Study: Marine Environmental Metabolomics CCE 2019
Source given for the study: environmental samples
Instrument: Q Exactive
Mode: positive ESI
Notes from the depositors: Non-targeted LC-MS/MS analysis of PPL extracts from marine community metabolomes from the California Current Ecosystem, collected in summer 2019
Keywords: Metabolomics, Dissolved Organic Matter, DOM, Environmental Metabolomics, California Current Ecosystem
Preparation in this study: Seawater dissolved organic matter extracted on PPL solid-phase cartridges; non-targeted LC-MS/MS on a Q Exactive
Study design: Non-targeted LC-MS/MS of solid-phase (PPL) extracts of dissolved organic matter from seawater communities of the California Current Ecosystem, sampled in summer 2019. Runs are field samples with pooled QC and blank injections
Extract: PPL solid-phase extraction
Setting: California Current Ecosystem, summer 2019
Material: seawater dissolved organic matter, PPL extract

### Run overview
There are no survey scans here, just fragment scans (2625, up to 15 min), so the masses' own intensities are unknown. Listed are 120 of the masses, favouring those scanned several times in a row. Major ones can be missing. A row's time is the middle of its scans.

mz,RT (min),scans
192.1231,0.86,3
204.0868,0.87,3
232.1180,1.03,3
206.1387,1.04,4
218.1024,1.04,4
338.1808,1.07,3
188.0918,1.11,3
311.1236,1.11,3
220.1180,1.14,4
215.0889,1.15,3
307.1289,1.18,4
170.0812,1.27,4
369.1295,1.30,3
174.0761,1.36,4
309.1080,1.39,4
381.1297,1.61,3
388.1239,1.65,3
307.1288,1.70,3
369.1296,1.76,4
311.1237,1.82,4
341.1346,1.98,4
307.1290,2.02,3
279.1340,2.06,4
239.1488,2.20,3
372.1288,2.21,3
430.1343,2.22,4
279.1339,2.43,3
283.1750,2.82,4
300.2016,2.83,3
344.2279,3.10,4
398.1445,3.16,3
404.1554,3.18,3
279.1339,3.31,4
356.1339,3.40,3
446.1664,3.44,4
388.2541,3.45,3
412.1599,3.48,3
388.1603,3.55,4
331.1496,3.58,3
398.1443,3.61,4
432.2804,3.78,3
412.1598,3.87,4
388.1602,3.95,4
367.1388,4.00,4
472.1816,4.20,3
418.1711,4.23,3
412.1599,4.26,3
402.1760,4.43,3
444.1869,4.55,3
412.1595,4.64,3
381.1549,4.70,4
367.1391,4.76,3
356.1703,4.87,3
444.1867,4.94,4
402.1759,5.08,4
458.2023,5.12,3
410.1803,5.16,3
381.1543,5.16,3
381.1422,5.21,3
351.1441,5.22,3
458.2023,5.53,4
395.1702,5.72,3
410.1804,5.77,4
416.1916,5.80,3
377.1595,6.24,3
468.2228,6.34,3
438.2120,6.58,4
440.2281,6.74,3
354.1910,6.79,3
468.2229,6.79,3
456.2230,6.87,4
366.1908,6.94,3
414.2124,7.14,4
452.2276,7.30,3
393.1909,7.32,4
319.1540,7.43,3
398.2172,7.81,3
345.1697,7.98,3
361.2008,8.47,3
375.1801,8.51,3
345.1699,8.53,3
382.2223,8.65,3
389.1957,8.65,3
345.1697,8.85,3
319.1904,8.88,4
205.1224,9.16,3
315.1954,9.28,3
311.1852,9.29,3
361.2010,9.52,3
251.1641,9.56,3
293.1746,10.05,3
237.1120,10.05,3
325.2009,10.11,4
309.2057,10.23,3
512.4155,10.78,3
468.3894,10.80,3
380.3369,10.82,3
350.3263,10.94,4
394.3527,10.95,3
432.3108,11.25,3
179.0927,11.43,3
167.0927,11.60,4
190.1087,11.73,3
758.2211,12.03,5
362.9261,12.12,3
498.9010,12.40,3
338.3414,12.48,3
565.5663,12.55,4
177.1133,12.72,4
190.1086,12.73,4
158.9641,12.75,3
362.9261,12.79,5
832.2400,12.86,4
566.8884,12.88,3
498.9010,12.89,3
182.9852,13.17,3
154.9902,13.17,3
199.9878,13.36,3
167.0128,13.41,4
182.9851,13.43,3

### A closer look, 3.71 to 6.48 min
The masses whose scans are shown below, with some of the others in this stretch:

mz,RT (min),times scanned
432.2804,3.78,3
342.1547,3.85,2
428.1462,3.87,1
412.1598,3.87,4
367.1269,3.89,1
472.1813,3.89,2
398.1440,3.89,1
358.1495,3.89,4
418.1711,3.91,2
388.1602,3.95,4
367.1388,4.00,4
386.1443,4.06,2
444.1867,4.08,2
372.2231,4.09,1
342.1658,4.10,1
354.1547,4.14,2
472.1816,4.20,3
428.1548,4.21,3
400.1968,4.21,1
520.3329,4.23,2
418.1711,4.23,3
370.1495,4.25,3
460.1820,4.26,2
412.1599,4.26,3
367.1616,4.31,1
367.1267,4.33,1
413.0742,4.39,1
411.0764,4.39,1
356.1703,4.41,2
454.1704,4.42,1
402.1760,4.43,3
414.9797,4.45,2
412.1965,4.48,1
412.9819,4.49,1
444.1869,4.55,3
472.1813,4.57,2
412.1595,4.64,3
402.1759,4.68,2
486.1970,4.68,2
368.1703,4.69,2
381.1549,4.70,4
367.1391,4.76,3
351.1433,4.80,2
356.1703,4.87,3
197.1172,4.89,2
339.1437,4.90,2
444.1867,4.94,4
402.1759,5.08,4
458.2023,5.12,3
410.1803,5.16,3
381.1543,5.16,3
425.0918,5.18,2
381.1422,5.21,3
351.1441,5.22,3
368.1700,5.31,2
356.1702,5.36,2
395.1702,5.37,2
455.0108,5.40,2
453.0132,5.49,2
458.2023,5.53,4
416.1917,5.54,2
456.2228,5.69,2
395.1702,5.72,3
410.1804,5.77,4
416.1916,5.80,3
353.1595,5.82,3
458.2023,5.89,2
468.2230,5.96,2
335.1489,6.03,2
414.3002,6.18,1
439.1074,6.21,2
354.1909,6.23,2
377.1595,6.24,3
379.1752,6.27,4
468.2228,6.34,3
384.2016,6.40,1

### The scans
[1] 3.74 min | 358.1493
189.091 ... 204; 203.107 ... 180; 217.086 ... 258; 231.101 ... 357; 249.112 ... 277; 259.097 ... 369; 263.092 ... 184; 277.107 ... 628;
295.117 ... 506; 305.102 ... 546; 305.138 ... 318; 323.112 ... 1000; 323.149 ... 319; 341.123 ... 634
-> Likely formula C16H20O8 ([M+NH4]+, ion C16H24NO8+).
Peaks:
  189.091 = C12H13O2+
  203.107 = C13H15O2+
  217.086 = C13H13O3+
  249.112 = C14H17O4+
  259.097 = C15H15O4+
  263.092 = C14H15O5+
  277.107 = C15H17O5+
  305.102 = C16H17O6+ (loss of 2 H2O + NH3)
  341.123 = C16H21O8+ (loss of NH3)

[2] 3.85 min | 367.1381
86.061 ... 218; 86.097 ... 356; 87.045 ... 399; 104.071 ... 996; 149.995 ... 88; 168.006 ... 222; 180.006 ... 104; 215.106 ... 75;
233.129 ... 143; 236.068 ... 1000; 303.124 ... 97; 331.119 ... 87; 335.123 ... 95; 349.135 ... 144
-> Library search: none. Formula: undetermined. Small ions: 104.071 C4H10NO2+, 87.045 C4H7O2+, 86.097 C5H12N+, 86.061 C4H8NO+. Possible markers: 86.097 (leucine or isoleucine immonium).

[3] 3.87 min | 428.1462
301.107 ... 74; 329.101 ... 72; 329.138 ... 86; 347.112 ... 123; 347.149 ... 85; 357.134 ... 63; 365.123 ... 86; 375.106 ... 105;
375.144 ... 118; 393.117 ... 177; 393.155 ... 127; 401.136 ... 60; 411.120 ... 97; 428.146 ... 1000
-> Reads as metal adduct ion.

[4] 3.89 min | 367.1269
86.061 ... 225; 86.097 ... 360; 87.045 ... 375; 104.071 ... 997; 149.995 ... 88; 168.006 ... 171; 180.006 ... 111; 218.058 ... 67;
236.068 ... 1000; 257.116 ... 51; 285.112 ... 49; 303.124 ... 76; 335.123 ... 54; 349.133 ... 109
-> Reads as metal adduct ion.

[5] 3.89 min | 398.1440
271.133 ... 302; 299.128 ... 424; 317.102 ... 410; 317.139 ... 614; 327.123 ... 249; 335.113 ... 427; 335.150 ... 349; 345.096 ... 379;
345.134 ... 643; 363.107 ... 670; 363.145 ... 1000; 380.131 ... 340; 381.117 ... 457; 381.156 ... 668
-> Ion formula C18H24NO9+; adduct and structure open.

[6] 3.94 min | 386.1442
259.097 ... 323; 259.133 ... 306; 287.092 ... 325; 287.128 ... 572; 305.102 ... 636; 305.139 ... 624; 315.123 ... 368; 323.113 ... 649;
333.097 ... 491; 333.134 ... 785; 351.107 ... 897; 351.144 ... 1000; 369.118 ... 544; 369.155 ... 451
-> Likely formula C17H20O9 ([M+NH4]+, ion C17H24NO9+).

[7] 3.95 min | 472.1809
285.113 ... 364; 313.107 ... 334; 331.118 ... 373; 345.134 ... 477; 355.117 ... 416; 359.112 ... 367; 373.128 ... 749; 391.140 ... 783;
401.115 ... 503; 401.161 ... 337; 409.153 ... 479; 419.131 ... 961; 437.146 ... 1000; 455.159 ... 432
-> Likely formula C21H26O11 ([M+NH4]+, ion C21H30NO11+).

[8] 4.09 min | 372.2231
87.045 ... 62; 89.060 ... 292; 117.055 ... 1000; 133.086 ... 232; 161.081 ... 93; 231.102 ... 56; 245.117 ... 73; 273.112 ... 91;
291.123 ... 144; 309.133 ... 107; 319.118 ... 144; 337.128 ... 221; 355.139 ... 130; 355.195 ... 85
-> [M+NH4]+ of C15H30O9; a weak lead is COC(=O)COCCOCCOCCOCCOCCOCCO or something close to it. Likely class: Carboxylic acids and derivatives.
Candidates for C15H30O9 [M+NH4]+, with the chance of each:
  COC(=O)COCCOCCOCCOCCOCCOCCO (17%)
  O=C(O)CCOCCOCCOCCOCCOCCOCCO (4%)
  not listed (79%)
Peaks:
  87.045 = C4H7O2+
  89.060 = C4H9O2+
  117.055 = C5H9O3+
  133.086 = C6H13O3+
  161.081 = C7H13O4+

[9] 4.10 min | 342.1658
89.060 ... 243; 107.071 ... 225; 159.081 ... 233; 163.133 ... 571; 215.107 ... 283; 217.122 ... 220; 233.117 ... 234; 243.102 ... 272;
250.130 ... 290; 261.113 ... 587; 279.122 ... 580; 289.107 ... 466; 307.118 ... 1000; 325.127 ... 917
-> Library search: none. Candidate ion formulas, none certain: C15H24N3O6+, score 0.60. If right, neutral C15H23N3O6, [M+H]+. Assuming C15H24N3O6+: assigned product ions: 250.130 C10H20NO6+, 233.117 C14H17O3+, 217.122 C14H17O2+, 215.107 C14H15O2+, 163.133 C8H19O3+, 159.081 C11H11O+, 107.071 C4H11O3+, 89.060 C4H9O2+.

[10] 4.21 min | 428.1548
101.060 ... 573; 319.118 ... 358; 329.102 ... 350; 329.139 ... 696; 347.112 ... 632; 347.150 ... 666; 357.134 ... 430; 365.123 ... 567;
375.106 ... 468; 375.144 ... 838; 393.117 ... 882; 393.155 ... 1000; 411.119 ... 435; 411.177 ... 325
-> Likely formula C19H22O10 ([M+NH4]+, ion C19H26NO10+).

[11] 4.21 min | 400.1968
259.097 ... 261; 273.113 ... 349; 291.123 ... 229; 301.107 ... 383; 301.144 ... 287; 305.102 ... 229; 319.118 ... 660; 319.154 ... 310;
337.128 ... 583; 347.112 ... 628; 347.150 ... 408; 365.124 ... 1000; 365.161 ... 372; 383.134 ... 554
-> Likely formula C19H26O8 ([M+NH4]+, ion C19H30NO8+).
Peaks:
  273.113 = C16H17O4+
  291.123 = C16H19O5+
  301.107 = C17H17O5+
  301.144 = C18H21O4+
  305.102 = C16H17O6+
  319.118 = C17H19O6+
  319.154 = C18H23O5+
  347.150 = C19H23O6+ (loss of 2 H2O + NH3)
  365.161 = C19H25O7+ (loss of H2O + NH3)

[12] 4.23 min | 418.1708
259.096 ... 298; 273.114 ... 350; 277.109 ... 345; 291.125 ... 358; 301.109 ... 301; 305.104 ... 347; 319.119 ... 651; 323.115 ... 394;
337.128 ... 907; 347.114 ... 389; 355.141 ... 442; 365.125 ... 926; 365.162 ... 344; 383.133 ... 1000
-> Likely formula C18H24O10 ([M+NH4]+, ion C18H28NO10+).
Peaks:
  273.114 = C16H17O4+
  277.109 = C15H17O5+
  291.125 = C16H19O5+
  301.109 = C17H17O5+
  305.104 = C16H17O6+
  319.119 = C17H19O6+
  323.115 = C16H19O7+
  347.114 = C18H19O7+
  355.141 = C17H23O8+ (loss of CH5NO2)
  365.125 = C18H21O8+ (loss of 2 H2O + NH3)

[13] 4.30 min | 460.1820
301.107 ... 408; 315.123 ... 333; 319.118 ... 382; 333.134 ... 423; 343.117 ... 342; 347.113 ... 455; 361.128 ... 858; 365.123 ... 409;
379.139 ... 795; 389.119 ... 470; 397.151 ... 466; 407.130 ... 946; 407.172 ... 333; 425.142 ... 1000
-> Likely formula C20H26O11 ([M+NH4]+, ion C20H30NO11+).

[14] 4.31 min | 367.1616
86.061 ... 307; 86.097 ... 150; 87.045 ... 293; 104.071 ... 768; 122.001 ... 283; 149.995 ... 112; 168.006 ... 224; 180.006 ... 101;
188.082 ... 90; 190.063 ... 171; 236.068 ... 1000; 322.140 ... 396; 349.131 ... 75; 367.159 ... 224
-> Tentative composition C16H23N4O6+. This scan alone may not settle the call.
Peaks:
  86.061 = C4H8NO+
  86.097 = C5H12N+
  87.045 = C4H7O2+
  104.071 = C4H10NO2+
  168.006 = C7H4O5+•
  188.082 = C10H10N3O+
  190.063 = C11H10O3+•
  367.159 = C16H23N4O6+ (precursor)

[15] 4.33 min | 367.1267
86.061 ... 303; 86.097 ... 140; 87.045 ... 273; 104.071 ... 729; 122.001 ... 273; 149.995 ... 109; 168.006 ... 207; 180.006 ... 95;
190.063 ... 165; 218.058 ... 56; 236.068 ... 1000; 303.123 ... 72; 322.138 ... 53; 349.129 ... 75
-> Reads as metal adduct ion.

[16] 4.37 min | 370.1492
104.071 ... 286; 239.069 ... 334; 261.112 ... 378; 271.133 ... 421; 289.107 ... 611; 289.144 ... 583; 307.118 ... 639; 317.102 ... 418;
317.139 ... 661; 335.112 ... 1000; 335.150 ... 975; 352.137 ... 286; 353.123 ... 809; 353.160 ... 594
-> Ion formula C17H24NO8+; adduct and structure open.
Peaks:
  261.112 = C15H17O4+
  289.107 = C16H17O5+
  307.118 = C16H19O6+ (loss of CH5NO2)
  317.102 = C17H17O6+ (loss of 2 H2O + NH3)
  353.123 = C17H21O8+ (loss of NH3)

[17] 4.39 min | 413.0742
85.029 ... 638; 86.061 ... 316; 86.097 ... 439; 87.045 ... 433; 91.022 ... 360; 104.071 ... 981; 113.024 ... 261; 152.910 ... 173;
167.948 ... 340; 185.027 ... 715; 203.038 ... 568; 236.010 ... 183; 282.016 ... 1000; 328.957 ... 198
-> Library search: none. Formula: undetermined. Small ions: 113.024 C5H5O3+, 104.071 C4H10NO2+, 87.045 C4H7O2+, 86.097 C5H12N+, 86.061 C4H8NO+, 85.029 C4H5O2+. Possible markers: 86.097 (leucine or isoleucine immonium).

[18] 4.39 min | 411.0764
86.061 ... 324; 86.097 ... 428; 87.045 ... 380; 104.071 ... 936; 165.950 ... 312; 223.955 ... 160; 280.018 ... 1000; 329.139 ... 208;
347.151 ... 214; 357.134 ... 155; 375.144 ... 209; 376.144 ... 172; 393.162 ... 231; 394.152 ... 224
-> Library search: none. Formula: undetermined. Small ions: 104.071 C4H10NO2+, 87.045 C4H7O2+, 86.097 C5H12N+, 86.061 C4H8NO+. Possible markers: 86.097 (leucine or isoleucine immonium).

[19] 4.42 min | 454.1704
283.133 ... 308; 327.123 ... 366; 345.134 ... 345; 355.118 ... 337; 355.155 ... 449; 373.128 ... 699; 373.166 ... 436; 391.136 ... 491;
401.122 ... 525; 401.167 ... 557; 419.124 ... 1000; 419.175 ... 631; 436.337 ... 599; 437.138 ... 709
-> Tentative composition C21H28NO10+. Another ion of the same compound would help confirm this.

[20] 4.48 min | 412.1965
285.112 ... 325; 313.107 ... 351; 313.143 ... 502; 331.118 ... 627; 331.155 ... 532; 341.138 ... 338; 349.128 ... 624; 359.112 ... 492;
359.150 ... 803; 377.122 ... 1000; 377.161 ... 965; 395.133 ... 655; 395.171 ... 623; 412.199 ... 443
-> Likely formula C20H26O8 ([M+NH4]+, ion C20H30NO8+).
Peaks:
  285.112 = C17H17O4+
  331.118 = C18H19O6+
  331.155 = C19H23O5+
  341.138 = C20H21O5+
  349.128 = C18H21O7+
  359.150 = C20H23O6+ (loss of 2 H2O + NH3)
  377.161 = C20H25O7+ (loss of H2O + NH3)
  395.171 = C20H27O8+ (loss of NH3)
  412.199 = C20H30NO8+ (precursor)

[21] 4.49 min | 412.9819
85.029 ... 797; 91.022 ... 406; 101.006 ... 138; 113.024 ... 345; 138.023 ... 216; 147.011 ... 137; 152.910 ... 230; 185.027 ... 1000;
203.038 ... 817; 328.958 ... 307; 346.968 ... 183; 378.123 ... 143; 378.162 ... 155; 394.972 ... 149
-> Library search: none. Formula: undetermined. Precursor loses H2O to 394.972. Small ions: 113.024 C5H5O3+, 85.029 C4H5O2+.

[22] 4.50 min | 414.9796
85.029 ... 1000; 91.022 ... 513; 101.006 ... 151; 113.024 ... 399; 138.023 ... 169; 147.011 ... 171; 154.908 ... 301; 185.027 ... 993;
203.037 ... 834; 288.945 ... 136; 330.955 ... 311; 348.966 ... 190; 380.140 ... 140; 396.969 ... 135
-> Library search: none. Formula: undetermined. Precursor loses H2O to 396.969. Small ions: 113.024 C5H5O3+, 85.029 C4H5O2+.

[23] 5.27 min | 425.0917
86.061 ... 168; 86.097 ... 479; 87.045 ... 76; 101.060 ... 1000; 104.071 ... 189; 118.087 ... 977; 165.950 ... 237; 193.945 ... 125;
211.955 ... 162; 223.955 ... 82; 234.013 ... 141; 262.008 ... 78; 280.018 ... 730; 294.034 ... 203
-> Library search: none. Formula: undetermined. Small ions: 118.087 C5H12NO2+, 104.071 C4H10NO2+, 101.060 C5H9O2+, 87.045 C4H7O2+, 86.097 C5H12N+, 86.061 C4H8NO+. Possible markers: 86.097 (leucine or isoleucine immonium).

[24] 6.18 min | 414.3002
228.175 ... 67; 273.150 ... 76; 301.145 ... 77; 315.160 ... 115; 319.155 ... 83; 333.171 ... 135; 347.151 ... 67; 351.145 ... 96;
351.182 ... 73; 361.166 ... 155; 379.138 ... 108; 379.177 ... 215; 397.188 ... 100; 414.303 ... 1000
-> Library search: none. Formula: undetermined.

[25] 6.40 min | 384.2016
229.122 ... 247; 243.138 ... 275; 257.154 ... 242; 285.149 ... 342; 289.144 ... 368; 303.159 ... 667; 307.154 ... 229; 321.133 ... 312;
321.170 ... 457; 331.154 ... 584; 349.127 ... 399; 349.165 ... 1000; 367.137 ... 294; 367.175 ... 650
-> Likely formula C19H26O7 ([M+NH4]+, ion C19H30NO7+).
Peaks:
  243.138 = C16H19O2+
  257.154 = C17H21O2+
  285.149 = C18H21O3+
  289.144 = C17H21O4+
  307.154 = C17H23O5+ (loss of C2H7NO2)
  321.170 = C18H25O5+ (loss of CH5NO2)
  349.165 = C19H25O6+ (loss of H2O + NH3)
  367.175 = C19H27O7+ (loss of NH3)

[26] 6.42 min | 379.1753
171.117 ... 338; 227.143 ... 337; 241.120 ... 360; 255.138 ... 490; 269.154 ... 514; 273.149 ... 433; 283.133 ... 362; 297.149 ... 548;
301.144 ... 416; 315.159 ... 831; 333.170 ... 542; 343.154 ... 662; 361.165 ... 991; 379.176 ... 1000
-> Ion formula C20H27O7+; adduct and structure open.
Peaks:
  171.117 = C13H15+
  227.143 = C16H19O+
  255.138 = C17H19O2+
  269.154 = C18H21O2+
  273.149 = C17H21O3+
  283.133 = C18H19O3+
  297.149 = C19H21O3+
  301.144 = C18H21O4+ (loss of C2H6O3)
  315.159 = C19H23O4+ (loss of CH2O2 + H2O)
  333.170 = C19H25O5+ (loss of CH2O2)
  343.154 = C20H23O5+ (loss of 2 H2O)
  361.165 = C20H25O6+ (loss of H2O)
  379.176 = C20H27O7+ (precursor)

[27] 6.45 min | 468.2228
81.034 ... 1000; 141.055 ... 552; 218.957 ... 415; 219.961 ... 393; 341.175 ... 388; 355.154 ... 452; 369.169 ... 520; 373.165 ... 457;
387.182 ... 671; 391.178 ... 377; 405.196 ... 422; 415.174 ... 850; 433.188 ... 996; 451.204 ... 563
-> Likely formula C23H30O9 ([M+NH4]+, ion C23H34NO9+).
Peaks:
  81.034 = C5H5O+
  141.055 = C7H9O3+
  341.175 = C21H25O4+
  355.154 = C21H23O5+
  373.165 = C21H25O6+
  387.182 = C22H27O6+
  391.178 = C21H27O7+ (loss of C2H7NO2)
  433.188 = C23H29O8+ (loss of H2O + NH3)

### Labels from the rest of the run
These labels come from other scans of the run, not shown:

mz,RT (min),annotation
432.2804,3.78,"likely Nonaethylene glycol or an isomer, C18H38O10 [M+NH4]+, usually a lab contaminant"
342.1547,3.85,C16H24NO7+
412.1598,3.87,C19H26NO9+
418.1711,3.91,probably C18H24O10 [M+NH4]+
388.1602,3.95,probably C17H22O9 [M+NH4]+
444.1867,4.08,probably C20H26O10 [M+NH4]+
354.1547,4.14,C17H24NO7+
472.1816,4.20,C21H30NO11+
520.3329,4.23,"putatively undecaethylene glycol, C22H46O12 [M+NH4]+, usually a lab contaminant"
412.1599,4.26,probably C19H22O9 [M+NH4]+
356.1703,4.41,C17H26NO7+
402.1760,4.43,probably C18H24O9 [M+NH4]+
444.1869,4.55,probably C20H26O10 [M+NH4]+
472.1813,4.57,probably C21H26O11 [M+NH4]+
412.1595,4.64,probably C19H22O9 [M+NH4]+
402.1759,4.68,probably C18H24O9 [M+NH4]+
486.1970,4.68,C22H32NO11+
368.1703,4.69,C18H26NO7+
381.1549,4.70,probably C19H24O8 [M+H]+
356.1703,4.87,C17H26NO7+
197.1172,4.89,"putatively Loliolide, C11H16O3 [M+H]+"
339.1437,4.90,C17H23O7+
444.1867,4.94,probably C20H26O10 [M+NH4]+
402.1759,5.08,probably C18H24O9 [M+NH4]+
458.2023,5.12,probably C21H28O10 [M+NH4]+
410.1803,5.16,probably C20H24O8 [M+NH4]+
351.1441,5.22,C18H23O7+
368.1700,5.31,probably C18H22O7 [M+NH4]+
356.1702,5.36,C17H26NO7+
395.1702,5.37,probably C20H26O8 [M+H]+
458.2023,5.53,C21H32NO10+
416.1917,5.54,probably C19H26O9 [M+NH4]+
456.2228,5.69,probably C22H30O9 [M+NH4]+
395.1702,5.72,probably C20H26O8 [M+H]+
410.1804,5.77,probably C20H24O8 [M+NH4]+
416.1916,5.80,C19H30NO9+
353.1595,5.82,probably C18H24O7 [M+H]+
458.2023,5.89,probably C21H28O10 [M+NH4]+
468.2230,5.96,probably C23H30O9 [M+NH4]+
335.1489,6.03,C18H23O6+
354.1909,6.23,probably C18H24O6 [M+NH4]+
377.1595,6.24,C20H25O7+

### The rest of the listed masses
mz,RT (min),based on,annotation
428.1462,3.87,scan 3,probably a metal adduct ion
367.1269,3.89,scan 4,probably a metal adduct ion
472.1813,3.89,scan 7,probably C21H26O11 [M+NH4]+
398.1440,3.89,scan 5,probably C18H24NO9+
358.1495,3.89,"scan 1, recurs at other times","probably C16H20O8 [M+NH4]+ (perhaps background, or a peak's tail)"
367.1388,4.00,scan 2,unknown
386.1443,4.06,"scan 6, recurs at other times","probably C17H20O9 [M+NH4]+ (perhaps background, or a peak's tail)"
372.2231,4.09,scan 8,"tentatively COC(=O)COCCOCCOCCOCCOCCOCCO or an isomer, C15H30O9 [M+NH4]+, usually a lab contaminant"
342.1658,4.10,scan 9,unknown
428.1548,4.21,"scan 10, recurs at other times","probably C19H22O10 [M+NH4]+ (perhaps background, or a peak's tail)"
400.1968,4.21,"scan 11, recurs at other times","probably C19H26O8 [M+NH4]+ (perhaps background, or a peak's tail)"
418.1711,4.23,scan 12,probably C18H24O10 [M+NH4]+
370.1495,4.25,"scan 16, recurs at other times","C17H24NO8+ (perhaps background, or a peak's tail)"
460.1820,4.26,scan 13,probably C20H26O11 [M+NH4]+
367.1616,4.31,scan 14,tentatively C16H23N4O6+
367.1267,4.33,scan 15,probably a metal adduct ion
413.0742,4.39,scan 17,unknown
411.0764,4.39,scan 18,unknown
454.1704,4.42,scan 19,tentatively C21H28NO10+
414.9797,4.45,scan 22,unknown
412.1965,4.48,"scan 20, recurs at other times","probably C20H26O8 [M+NH4]+ (perhaps background, or a peak's tail)"
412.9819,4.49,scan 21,unknown
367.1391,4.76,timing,probably [M+H-H2O]+ of the molecule that gives 402.1759 (C18H24O9)
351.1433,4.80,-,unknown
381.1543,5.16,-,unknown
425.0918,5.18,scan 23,unknown
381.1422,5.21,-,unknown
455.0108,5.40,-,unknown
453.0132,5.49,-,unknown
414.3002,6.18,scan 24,unknown
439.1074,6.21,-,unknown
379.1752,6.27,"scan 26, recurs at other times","C20H27O7+ (perhaps background, or a peak's tail)"
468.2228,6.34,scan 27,probably C23H30O9 [M+NH4]+
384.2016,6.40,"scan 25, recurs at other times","probably C19H26O7 [M+NH4]+ (perhaps background, or a peak's tail)"

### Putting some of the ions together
- At 4.68 min, 2 masses probably come from one molecule, C18H24O9: 402.1759 [M+NH4]+ and 367.1391 [M+H-H2O]+.